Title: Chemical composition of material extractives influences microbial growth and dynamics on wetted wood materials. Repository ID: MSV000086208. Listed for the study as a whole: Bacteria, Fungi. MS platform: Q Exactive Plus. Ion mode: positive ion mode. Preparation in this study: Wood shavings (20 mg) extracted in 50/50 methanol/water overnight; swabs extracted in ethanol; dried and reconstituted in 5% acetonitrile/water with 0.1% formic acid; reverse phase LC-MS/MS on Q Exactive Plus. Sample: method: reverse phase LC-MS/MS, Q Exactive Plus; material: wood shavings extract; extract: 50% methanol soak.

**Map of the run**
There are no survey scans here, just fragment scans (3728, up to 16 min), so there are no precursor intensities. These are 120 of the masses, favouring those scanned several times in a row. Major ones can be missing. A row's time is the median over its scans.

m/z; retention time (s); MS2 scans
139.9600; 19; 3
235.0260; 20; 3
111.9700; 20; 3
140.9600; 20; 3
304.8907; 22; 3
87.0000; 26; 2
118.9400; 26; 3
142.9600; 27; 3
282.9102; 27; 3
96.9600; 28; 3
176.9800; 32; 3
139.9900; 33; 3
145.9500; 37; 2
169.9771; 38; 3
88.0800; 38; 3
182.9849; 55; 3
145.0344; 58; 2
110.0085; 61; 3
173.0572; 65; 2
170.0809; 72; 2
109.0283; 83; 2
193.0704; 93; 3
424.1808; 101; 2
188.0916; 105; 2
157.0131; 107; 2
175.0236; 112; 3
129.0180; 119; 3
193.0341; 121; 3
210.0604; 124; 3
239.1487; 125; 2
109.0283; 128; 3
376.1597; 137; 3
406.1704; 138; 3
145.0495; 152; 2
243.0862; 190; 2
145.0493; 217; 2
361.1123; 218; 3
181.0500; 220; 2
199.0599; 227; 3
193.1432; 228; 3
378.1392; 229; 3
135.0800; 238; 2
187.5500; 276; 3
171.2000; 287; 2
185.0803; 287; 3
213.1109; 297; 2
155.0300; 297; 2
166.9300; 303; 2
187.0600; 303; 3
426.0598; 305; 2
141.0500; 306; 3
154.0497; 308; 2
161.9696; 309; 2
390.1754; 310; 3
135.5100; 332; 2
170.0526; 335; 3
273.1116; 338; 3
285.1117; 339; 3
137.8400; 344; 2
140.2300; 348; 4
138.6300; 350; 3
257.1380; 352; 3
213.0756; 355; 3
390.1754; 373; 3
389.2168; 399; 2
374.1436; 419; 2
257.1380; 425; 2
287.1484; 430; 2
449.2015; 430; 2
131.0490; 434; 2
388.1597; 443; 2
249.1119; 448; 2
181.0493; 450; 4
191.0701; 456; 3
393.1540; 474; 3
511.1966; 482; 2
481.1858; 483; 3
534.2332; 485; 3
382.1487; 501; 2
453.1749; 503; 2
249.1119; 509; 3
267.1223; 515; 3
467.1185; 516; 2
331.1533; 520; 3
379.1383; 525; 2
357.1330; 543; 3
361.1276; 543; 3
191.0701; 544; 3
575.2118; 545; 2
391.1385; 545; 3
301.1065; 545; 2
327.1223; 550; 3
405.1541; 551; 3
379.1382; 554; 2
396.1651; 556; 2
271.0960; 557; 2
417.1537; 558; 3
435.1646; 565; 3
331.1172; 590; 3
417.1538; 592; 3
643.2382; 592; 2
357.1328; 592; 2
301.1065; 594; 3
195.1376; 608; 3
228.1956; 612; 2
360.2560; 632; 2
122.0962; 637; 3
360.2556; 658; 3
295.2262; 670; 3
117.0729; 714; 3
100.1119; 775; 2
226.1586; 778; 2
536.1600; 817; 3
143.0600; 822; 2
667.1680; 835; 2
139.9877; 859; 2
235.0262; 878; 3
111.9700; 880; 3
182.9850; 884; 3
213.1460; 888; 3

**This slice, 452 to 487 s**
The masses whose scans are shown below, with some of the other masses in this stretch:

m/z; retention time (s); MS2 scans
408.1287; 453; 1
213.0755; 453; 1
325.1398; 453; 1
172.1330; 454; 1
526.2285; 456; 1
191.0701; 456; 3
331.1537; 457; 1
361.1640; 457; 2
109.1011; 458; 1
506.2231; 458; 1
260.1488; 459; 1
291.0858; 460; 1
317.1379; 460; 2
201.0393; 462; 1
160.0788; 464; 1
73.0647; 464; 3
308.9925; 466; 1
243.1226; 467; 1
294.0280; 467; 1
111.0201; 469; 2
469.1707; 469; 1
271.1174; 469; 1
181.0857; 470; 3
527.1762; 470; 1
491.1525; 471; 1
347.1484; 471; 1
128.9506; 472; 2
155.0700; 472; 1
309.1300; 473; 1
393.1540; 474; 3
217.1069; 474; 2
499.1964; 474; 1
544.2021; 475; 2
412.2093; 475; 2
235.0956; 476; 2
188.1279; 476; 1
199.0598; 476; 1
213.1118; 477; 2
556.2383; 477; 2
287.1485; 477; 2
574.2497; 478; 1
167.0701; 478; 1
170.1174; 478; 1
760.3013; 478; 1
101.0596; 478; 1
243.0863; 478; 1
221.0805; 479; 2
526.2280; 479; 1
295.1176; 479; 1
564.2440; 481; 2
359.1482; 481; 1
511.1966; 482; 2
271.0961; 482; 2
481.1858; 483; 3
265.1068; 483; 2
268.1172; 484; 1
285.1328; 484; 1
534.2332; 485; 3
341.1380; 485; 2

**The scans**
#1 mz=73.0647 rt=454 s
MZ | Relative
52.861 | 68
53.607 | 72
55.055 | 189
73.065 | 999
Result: The ion is C4H9O+. This scan alone may not settle the call. (p = 0.98).
Peaks:
m/z 55.055 C4H7+ (loss of H2O)
m/z 73.065 C4H9O+ (precursor)
Structure candidates for C4H8O [M+H]+, most likely first:
2-methylpropanal, CC(C)C=O, p=0.14
Butanone, CCC(C)=O, p=0.07
Butanal, CCCC=O, p=0.03
something else, p=0.76

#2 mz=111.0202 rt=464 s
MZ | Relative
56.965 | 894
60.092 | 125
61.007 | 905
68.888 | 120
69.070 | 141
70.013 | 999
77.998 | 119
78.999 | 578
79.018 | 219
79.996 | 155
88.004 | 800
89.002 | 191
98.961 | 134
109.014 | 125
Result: Unassigned.

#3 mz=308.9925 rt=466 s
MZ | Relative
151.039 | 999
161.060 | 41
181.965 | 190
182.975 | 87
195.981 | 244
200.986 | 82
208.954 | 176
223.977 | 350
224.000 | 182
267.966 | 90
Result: Likely inorganic or metal-containing ion. (p = 0.80)

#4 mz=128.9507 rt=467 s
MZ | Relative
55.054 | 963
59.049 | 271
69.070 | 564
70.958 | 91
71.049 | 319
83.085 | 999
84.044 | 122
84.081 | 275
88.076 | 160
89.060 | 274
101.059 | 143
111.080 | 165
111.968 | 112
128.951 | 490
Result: No annotation.

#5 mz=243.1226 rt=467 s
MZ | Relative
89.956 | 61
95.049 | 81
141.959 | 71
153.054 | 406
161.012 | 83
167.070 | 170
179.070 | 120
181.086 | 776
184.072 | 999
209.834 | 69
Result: Ranked ion formulas (unconfirmed): C12H19O5+, score 0.80. Top candidate: [M+H]+ of C12H18O5. If C12H19O5+: assigned product ions: 181.086 C10H13O3+, 179.070 C10H11O3+, 167.070 C9H11O3+, 153.054 C8H9O3+, 95.049 C6H7O+.

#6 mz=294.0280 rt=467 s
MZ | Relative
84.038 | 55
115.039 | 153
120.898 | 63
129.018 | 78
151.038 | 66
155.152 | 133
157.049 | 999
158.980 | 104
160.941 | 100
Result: Low-mass fragments fit 115.039 C5H7O3+. Ranked ion formulas (unconfirmed): C9H12NO8S+, score 0.15.

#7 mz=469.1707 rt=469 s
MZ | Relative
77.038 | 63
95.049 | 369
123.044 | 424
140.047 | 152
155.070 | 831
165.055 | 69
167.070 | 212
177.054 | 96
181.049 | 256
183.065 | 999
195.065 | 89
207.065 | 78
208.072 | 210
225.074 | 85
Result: The ion is C22H29O11+. (p = 0.98).
Peaks:
m/z 77.038 C6H5+
m/z 95.049 C6H7O+
m/z 123.044 C7H7O2+
m/z 140.047 C7H8O3+•
m/z 155.070 C8H11O3+
m/z 165.055 C9H9O3+
m/z 167.070 C9H11O3+
m/z 177.054 C10H9O3+
m/z 181.049 C9H9O4+
m/z 183.065 C9H11O4+
m/z 195.065 C10H11O4+
m/z 207.065 C11H11O4+
m/z 208.072 C11H12O4+•
m/z 225.074 C11H13O5+

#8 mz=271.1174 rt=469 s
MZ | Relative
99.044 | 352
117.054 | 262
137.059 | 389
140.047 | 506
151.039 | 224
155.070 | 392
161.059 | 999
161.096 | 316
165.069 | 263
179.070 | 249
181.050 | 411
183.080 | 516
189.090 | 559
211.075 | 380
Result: C13H19O6+; most likely C13H18O6 as [M+H]+. No structure assigned. (p = 0.77).
Peaks:
m/z 99.044 C5H7O2+
m/z 117.054 C5H9O3+
m/z 137.059 C8H9O2+
m/z 140.047 C7H8O3+•
m/z 151.039 C8H7O3+
m/z 155.070 C8H11O3+
m/z 161.059 C10H9O2+
m/z 161.096 C11H13O+
m/z 179.070 C10H11O3+ (loss of C3H8O3)
m/z 181.050 C9H9O4+ (loss of C4H10O2)
m/z 189.090 C12H13O2+

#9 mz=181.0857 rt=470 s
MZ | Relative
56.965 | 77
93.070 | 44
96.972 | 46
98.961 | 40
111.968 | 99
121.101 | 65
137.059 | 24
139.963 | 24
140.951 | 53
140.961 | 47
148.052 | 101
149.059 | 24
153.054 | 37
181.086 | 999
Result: C10H13O3+; most likely C10H12O3 as [M+H]+. No structure assigned.

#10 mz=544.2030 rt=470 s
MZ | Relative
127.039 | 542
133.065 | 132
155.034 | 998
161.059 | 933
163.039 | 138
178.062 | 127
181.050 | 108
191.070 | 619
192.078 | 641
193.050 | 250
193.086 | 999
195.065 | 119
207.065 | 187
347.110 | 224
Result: C24H34NO13+; most likely C24H30O13 as [M+NH4]+. No structure assigned. (p = 1.00).
Peaks:
m/z 127.039 C6H7O3+
m/z 133.065 C9H9O+
m/z 155.034 C7H7O4+
m/z 161.059 C10H9O2+
m/z 163.039 C9H7O3+
m/z 178.062 C10H10O3+•
m/z 181.050 C9H9O4+
m/z 191.070 C11H11O3+
m/z 192.078 C11H12O3+•
m/z 193.050 C10H9O4+
m/z 193.086 C11H13O3+
m/z 195.065 C10H11O4+
m/z 207.065 C11H11O4+
m/z 347.110 C18H19O7+

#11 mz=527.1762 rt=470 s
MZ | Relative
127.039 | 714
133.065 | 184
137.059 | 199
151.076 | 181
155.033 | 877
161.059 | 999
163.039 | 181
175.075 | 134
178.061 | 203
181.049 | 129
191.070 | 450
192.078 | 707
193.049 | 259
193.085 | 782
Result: Tentative composition C24H31O13+. (p = 0.83).
Peaks:
m/z 127.039 C6H7O3+
m/z 133.065 C9H9O+
m/z 137.059 C8H9O2+
m/z 151.076 C9H11O2+
m/z 155.033 C7H7O4+
m/z 161.059 C10H9O2+
m/z 163.039 C9H7O3+
m/z 175.075 C11H11O2+
m/z 178.061 C10H10O3+•
m/z 181.049 C9H9O4+
m/z 191.070 C11H11O3+
m/z 192.078 C11H12O3+•
m/z 193.049 C10H9O4+
m/z 193.085 C11H13O3+

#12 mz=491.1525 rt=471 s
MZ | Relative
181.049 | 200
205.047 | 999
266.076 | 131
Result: C22H28NaO11+; most likely C22H28O11 as [M+Na]+. No structure assigned. (p = 0.94).
Peaks:
m/z 181.049 C9H9O4+
m/z 205.047 C9H10NaO4+
m/z 266.076 C11H15NaO6+•
Structure candidates for C22H28O11 [M+Na]+, most likely first:
COc1cc(C(=O)C(CO)Oc2c(OC)cc(C(O)C(O)CO)cc2OC)cc(OC)c1O (in silico), p=0.19
something else, p=0.81

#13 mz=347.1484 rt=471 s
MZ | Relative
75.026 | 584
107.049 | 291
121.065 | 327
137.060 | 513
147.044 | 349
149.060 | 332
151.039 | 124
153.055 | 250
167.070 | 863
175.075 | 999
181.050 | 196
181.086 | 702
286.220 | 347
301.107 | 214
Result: C19H23O6+; most likely C19H22O6 as [M+H]+. No structure assigned. (p = 0.86).
Peaks:
m/z 107.049 C7H7O+
m/z 121.065 C8H9O+
m/z 137.060 C8H9O2+
m/z 147.044 C9H7O2+
m/z 149.060 C9H9O2+
m/z 151.039 C8H7O3+
m/z 153.055 C8H9O3+
m/z 167.070 C9H11O3+
m/z 175.075 C11H11O2+
m/z 181.050 C9H9O4+
m/z 181.086 C10H13O3+
m/z 301.107 C17H17O5+ (loss of C2H6O)

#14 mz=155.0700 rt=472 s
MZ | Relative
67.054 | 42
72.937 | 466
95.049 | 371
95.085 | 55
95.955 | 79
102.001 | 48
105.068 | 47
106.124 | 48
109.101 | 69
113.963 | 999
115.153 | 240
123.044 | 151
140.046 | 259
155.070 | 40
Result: The ion is C8H11O3+. May be an in-source fragment. Some main peaks are unassigned, so the spectrum may be mixed.

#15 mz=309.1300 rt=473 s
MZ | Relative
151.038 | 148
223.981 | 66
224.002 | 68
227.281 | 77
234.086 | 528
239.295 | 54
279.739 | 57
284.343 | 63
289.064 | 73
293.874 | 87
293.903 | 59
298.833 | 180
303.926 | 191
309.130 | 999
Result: The ion is C14H22NaO6+. Another ion of the same compound would help confirm this.

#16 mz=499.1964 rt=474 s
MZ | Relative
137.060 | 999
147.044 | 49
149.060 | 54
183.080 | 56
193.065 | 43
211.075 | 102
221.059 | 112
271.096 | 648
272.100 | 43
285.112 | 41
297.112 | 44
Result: Tentative composition C27H31O9+. Another ion of the same compound would help confirm this. (p = 0.52).
Peaks:
m/z 137.060 C8H9O2+
m/z 147.044 C9H7O2+
m/z 149.060 C9H9O2+
m/z 183.080 C13H11O+
m/z 193.065 C14H9O+
m/z 211.075 C14H11O2+
m/z 221.059 C15H9O2+
m/z 271.096 C16H15O4+
m/z 285.112 C17H17O4+
m/z 297.112 C18H17O4+

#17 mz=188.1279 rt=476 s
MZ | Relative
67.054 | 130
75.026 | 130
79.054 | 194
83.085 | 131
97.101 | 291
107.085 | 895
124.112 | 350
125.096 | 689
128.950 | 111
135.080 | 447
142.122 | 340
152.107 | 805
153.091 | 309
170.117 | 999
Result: [M+H]+ of C9H17NO3; best candidate, uncertain: 9-amino-9-oxononanoic acid, NC(=O)CCCCCCCC(=O)O. (p = 0.51). Class: Fatty Acyls.
Peaks:
m/z 67.054 C5H7+
m/z 79.054 C6H7+
m/z 83.085 C6H11+
m/z 97.101 C7H13+ (loss of C2H5NO3)
m/z 107.085 C8H11+
m/z 124.112 C8H14N+ (loss of CH2O2 + H2O)
m/z 125.096 C8H13O+ (loss of CH5NO2)
m/z 135.080 C9H11O+ (loss of 2 H2O + NH3)
m/z 142.122 C8H16NO+ (loss of CH2O2)
m/z 152.107 C9H14NO+ (loss of 2 H2O)
m/z 153.091 C9H13O2+ (loss of H2O + NH3)
m/z 170.117 C9H16NO2+ (loss of H2O)
Structure candidates for C9H17NO3 [M+H]+, most likely first:
9-amino-9-oxononanoic acid, NC(=O)CCCCCCCC(=O)O, p=0.51
8-amino-7-oxononanoic acid, CC(N)C(=O)CCCCCC(=O)O, p=0.07
8-amino-2-methyl-8-oxooctanoic acid, CC(CCCCCC(N)=O)C(=O)O, p=0.05
something else, p=0.37

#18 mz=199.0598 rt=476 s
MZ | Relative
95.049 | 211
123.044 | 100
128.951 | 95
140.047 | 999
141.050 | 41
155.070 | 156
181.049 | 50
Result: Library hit: Syringic acid; C9H10O5; [M+H]+; COc1cc(C(=O)O)cc(OC)c1O. (Benzene and substituted derivatives).
Peaks:
m/z 95.049 C6H7O+
m/z 123.044 C7H7O2+ (loss of C2H4O3)
m/z 140.047 C7H8O3+•
m/z 155.070 C8H11O3+ (loss of CO2)
m/z 181.049 C9H9O4+ (loss of H2O)

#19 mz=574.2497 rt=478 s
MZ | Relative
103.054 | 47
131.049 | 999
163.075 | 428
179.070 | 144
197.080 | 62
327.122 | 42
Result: Tentative composition C26H40NO13+. Another ion of the same compound would help confirm this. (p = 0.61).
Peaks:
m/z 103.054 C8H7+
m/z 131.049 C9H7O+
m/z 163.075 C10H11O2+
m/z 179.070 C10H11O3+
m/z 197.080 C10H13O4+

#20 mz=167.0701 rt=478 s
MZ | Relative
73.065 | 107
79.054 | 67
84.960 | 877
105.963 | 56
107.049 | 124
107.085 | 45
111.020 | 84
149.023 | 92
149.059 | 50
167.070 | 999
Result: C9H11O3+; most likely C9H10O3 as [M+H]+. No structure assigned.

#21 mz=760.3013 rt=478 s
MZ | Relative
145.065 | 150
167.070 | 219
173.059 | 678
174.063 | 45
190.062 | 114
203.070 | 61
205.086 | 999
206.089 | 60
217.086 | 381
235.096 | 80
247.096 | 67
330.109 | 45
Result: [M+NH4]+, C34H46O18, COc1cc(C2OCC3C(c4cc(OC)c(OC5OC(CO)C(O)C(O)C5O)c(OC)c4)OCC23)cc(OC)c1OC1OC(CO)C(O)C(O)C1O, Eleutheroside E [level 2] Regioisomers cannot be ruled out by MS2. Class: Lignan glycosides.
Peaks:
m/z 167.070 C9H11O3+
m/z 173.059 C11H9O2+
m/z 190.062 C11H10O3+•
m/z 203.070 C12H11O3+
m/z 205.086 C12H13O3+
m/z 217.086 C13H13O3+
m/z 235.096 C13H15O4+
m/z 247.096 C14H15O4+

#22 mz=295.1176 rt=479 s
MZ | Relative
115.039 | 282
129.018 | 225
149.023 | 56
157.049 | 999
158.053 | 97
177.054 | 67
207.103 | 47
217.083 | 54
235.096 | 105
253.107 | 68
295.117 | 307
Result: Neutral losses: C2H4O2 to 235.096. Ranked ion formulas (unconfirmed): C15H19O6+, score 0.89. Top candidate: [M+H]+ of C15H18O6. If C15H19O6+: assigned product ions: 253.107 C13H17O5+, 235.096 C13H15O4+, 177.054 C10H9O3+, 157.049 C7H9O4+, 149.023 C8H5O3+, 129.018 C5H5O4+, 115.039 C5H7O3+.

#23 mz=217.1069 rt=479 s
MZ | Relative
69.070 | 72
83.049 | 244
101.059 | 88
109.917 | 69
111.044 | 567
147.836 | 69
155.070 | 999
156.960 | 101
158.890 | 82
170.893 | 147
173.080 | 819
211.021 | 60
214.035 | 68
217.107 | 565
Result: [M+H]+ of C10H16O5; best candidate, uncertain: Lactone G (AA-DEG), O=C1CCCCC(=O)OCCOCCO1. (p = 0.64).
Peaks:
m/z 69.070 C5H9+
m/z 83.049 C5H7O+
m/z 101.059 C5H9O2+
m/z 111.044 C6H7O2+
m/z 155.070 C8H11O3+ (loss of C2H6O2)
m/z 173.080 C8H13O4+ (loss of C2H4O)
m/z 217.107 C10H17O5+ (precursor)
Structure candidates, most likely first:
Lactone G (AA-DEG), O=C1CCCCC(=O)OCCOCCO1 as [M+H]+, p=0.64
bis(2-hydroxyethyl) hexanedioate, O=C(CCCCC(=O)OCCO)OCCO as [M+H-H2O]+, p=0.07
6-[2-(2-hydroxyethoxy)ethoxy]-6-oxohexanoic acid, O=C(O)CCCCC(=O)OCCOCCO as [M+H-H2O]+, p=0.06
something else, p=0.23

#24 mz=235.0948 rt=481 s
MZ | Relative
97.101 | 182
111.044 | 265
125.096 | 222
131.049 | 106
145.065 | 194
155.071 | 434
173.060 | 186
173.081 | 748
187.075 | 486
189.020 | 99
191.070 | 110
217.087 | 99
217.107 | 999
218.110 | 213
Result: The ion is C13H15O4+.

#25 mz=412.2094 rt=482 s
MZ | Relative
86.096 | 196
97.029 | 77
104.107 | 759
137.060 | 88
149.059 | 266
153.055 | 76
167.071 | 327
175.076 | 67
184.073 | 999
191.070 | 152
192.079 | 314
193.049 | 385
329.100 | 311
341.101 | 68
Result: Low-mass fragments fit 153.055 C8H9O3+, 104.107 C5H14NO+, 97.029 C5H5O2+, 86.096 C5H12N+. Ranked ion formulas (unconfirmed): C17H35NO8P+, score 0.14; C24H30NO5+, score 0.12.

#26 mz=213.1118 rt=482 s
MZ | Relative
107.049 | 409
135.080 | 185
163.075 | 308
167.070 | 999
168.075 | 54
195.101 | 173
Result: The ion is C11H17O4+. (p = 1.00). Class: Phenols.
Peaks:
m/z 107.049 C7H7O+
m/z 135.080 C9H11O+ (loss of C2H6O3)
m/z 163.075 C10H11O2+
m/z 167.070 C9H11O3+ (loss of C2H6O)
m/z 195.101 C11H15O3+ (loss of H2O)

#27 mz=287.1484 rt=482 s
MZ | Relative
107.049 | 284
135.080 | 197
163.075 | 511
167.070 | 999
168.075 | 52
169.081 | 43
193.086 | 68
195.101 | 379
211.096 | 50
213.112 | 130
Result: [M+H]+ of C14H22O6; best candidate, uncertain: COc1cc(CCCO)cc(OC)c1OC(CO)CO. (p = 0.52). Class: Benzene and substituted derivatives.
Peaks:
m/z 107.049 C7H7O+
m/z 135.080 C9H11O+
m/z 167.070 C9H11O3+
m/z 193.086 C11H13O3+
m/z 195.101 C11H15O3+ (loss of C3H8O3)
m/z 211.096 C11H15O4+ (loss of C3H8O2)
m/z 213.112 C11H17O4+ (loss of C3H6O2)
Structure candidates for C14H22O6 [M+H]+, most likely first:
COc1cc(CCCO)cc(OC)c1OC(CO)CO, p=0.52
something else, p=0.48

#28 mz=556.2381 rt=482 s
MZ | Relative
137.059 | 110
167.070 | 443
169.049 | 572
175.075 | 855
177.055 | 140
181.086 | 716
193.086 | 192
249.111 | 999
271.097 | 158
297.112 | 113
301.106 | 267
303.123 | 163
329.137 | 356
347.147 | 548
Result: C26H38NO12+; most likely C26H34O12 as [M+NH4]+. No structure assigned. (p = 0.93). Class: 2-arylbenzofuran flavonoids.
Peaks:
m/z 137.059 C8H9O2+
m/z 167.070 C9H11O3+
m/z 169.049 C8H9O4+
m/z 175.075 C11H11O2+
m/z 177.055 C10H9O3+
m/z 181.086 C10H13O3+
m/z 193.086 C11H13O3+
m/z 249.111 C14H17O4+
m/z 271.097 C16H15O4+
m/z 297.112 C18H17O4+
m/z 301.106 C17H17O5+
m/z 303.123 C17H19O5+
m/z 329.137 C19H21O5+
m/z 347.147 C19H23O6+

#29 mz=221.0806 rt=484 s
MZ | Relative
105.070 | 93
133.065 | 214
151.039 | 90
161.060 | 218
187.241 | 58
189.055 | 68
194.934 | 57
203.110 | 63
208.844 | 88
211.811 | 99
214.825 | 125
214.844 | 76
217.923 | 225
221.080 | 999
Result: Tentative composition C12H13O4+.

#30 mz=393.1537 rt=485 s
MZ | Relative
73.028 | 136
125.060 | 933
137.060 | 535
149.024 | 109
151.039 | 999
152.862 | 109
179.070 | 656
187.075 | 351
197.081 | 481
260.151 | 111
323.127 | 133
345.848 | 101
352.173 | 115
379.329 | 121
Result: Tentative composition C20H25O8+. (p = 0.68).
Peaks:
m/z 73.028 C3H5O2+
m/z 125.060 C7H9O2+
m/z 137.060 C8H9O2+
m/z 149.024 C8H5O3+
m/z 151.039 C8H7O3+
m/z 179.070 C10H11O3+
m/z 187.075 C12H11O2+
m/z 197.081 C10H13O4+

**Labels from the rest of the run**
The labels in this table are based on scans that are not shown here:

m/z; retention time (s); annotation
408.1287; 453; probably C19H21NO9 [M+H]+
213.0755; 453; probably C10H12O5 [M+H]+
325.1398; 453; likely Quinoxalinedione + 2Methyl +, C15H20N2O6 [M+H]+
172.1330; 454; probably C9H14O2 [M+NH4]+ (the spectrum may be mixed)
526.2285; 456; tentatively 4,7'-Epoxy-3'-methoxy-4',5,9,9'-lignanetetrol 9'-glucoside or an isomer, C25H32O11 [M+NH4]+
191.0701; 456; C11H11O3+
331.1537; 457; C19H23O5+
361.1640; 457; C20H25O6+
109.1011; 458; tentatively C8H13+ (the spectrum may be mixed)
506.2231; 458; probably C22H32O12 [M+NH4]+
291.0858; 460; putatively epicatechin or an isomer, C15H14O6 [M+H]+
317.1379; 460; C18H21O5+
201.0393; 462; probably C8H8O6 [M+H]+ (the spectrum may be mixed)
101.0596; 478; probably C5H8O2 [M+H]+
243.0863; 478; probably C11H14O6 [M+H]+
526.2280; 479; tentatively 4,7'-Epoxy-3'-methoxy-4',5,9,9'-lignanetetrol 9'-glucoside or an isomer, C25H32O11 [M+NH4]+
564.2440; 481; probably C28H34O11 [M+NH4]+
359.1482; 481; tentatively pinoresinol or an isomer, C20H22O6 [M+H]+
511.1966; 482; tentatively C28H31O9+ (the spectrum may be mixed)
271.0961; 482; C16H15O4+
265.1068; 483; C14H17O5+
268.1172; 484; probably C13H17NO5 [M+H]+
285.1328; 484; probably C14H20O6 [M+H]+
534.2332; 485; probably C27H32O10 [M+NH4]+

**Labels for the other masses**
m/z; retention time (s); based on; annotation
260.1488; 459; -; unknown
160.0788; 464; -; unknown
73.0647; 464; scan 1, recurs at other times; probably C4H9O+ (perhaps background, or a peak's tail)
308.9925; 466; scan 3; probably an inorganic or metal-containing ion
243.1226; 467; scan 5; unknown
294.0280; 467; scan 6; unknown
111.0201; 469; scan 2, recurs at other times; unknown (perhaps background, or a peak's tail)
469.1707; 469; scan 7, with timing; probably [M+H]+ of the molecule that gives 491.1525 (C22H28O11)
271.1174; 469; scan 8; probably C13H18O6 [M+H]+
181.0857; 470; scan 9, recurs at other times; probably C10H12O3 [M+H]+ (perhaps background, or a peak's tail)
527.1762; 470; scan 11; tentatively C24H31O13+
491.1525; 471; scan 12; probably C22H28O11 [M+Na]+
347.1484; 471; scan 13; probably C19H22O6 [M+H]+
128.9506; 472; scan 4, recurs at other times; unknown (perhaps background, or a peak's tail)
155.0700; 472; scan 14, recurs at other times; probably C8H11O3+ (the spectrum may be mixed) (perhaps background, or a peak's tail)
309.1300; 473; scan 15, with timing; probably [M+Na]+ of the molecule that gives 287.1485 (tentatively COc1cc(CCCO)cc(OC)c1OC(CO)CO)
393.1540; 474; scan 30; tentatively C20H25O8+
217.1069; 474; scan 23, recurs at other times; tentatively Lactone G (AA-DEG), C10H16O5 [M+H]+, usually a lab contaminant (perhaps background, or a peak's tail)
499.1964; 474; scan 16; tentatively C27H31O9+
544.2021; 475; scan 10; probably C24H30O13 [M+NH4]+
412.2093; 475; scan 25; unknown
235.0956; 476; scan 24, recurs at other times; probably C13H15O4+ (perhaps background, or a peak's tail)
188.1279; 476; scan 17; tentatively 9-amino-9-oxononanoic acid, C9H17NO3 [M+H]+
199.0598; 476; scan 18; putatively Syringic acid, C9H10O5 [M+H]+
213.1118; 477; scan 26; C11H17O4+
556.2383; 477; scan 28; probably C26H34O12 [M+NH4]+
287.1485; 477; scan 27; tentatively COc1cc(CCCO)cc(OC)c1OC(CO)CO, C14H22O6 [M+H]+
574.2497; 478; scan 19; tentatively C26H40NO13+
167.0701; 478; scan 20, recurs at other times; probably C9H10O3 [M+H]+ (perhaps background, or a peak's tail)
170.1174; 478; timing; probably [M+H-H2O]+ of the molecule that gives 188.1279 (tentatively 9-amino-9-oxononanoic acid)
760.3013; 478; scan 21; putatively Eleutheroside E or an isomer, C34H46O18 [M+NH4]+
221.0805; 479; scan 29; tentatively C12H13O4+
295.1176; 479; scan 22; unknown
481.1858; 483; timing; probably [M+H-2H2O]+ of the molecule that gives 534.2332 (C27H32O10)
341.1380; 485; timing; probably [M+H-H2O]+ of the molecule that gives 359.1482 (tentatively pinoresinol or an isomer)

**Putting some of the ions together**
- At 471 s, 2 masses probably come from one molecule, C22H28O11: 491.1525 [M+Na]+ and 469.1707 [M+H]+.
- At 476 s, 2 masses probably come from one molecule, tentatively 9-amino-9-oxononanoic acid (C9H17NO3): 188.1279 [M+H]+ and 170.1174 [M+H-H2O]+.
- At 477 s, 2 masses probably come from one molecule, tentatively COc1cc(CCCO)cc(OC)c1OC(CO)CO (C14H22O6): 287.1485 [M+H]+ and 309.1300 [M+Na]+.
- At 481 s, 2 masses probably come from one molecule, tentatively pinoresinol or an isomer (C20H22O6): 359.1482 [M+H]+ and 341.1380 [M+H-H2O]+.
- At 485 s, 2 masses probably come from one molecule, C27H32O10: 534.2332 [M+NH4]+ and 481.1858 [M+H-2H2O]+.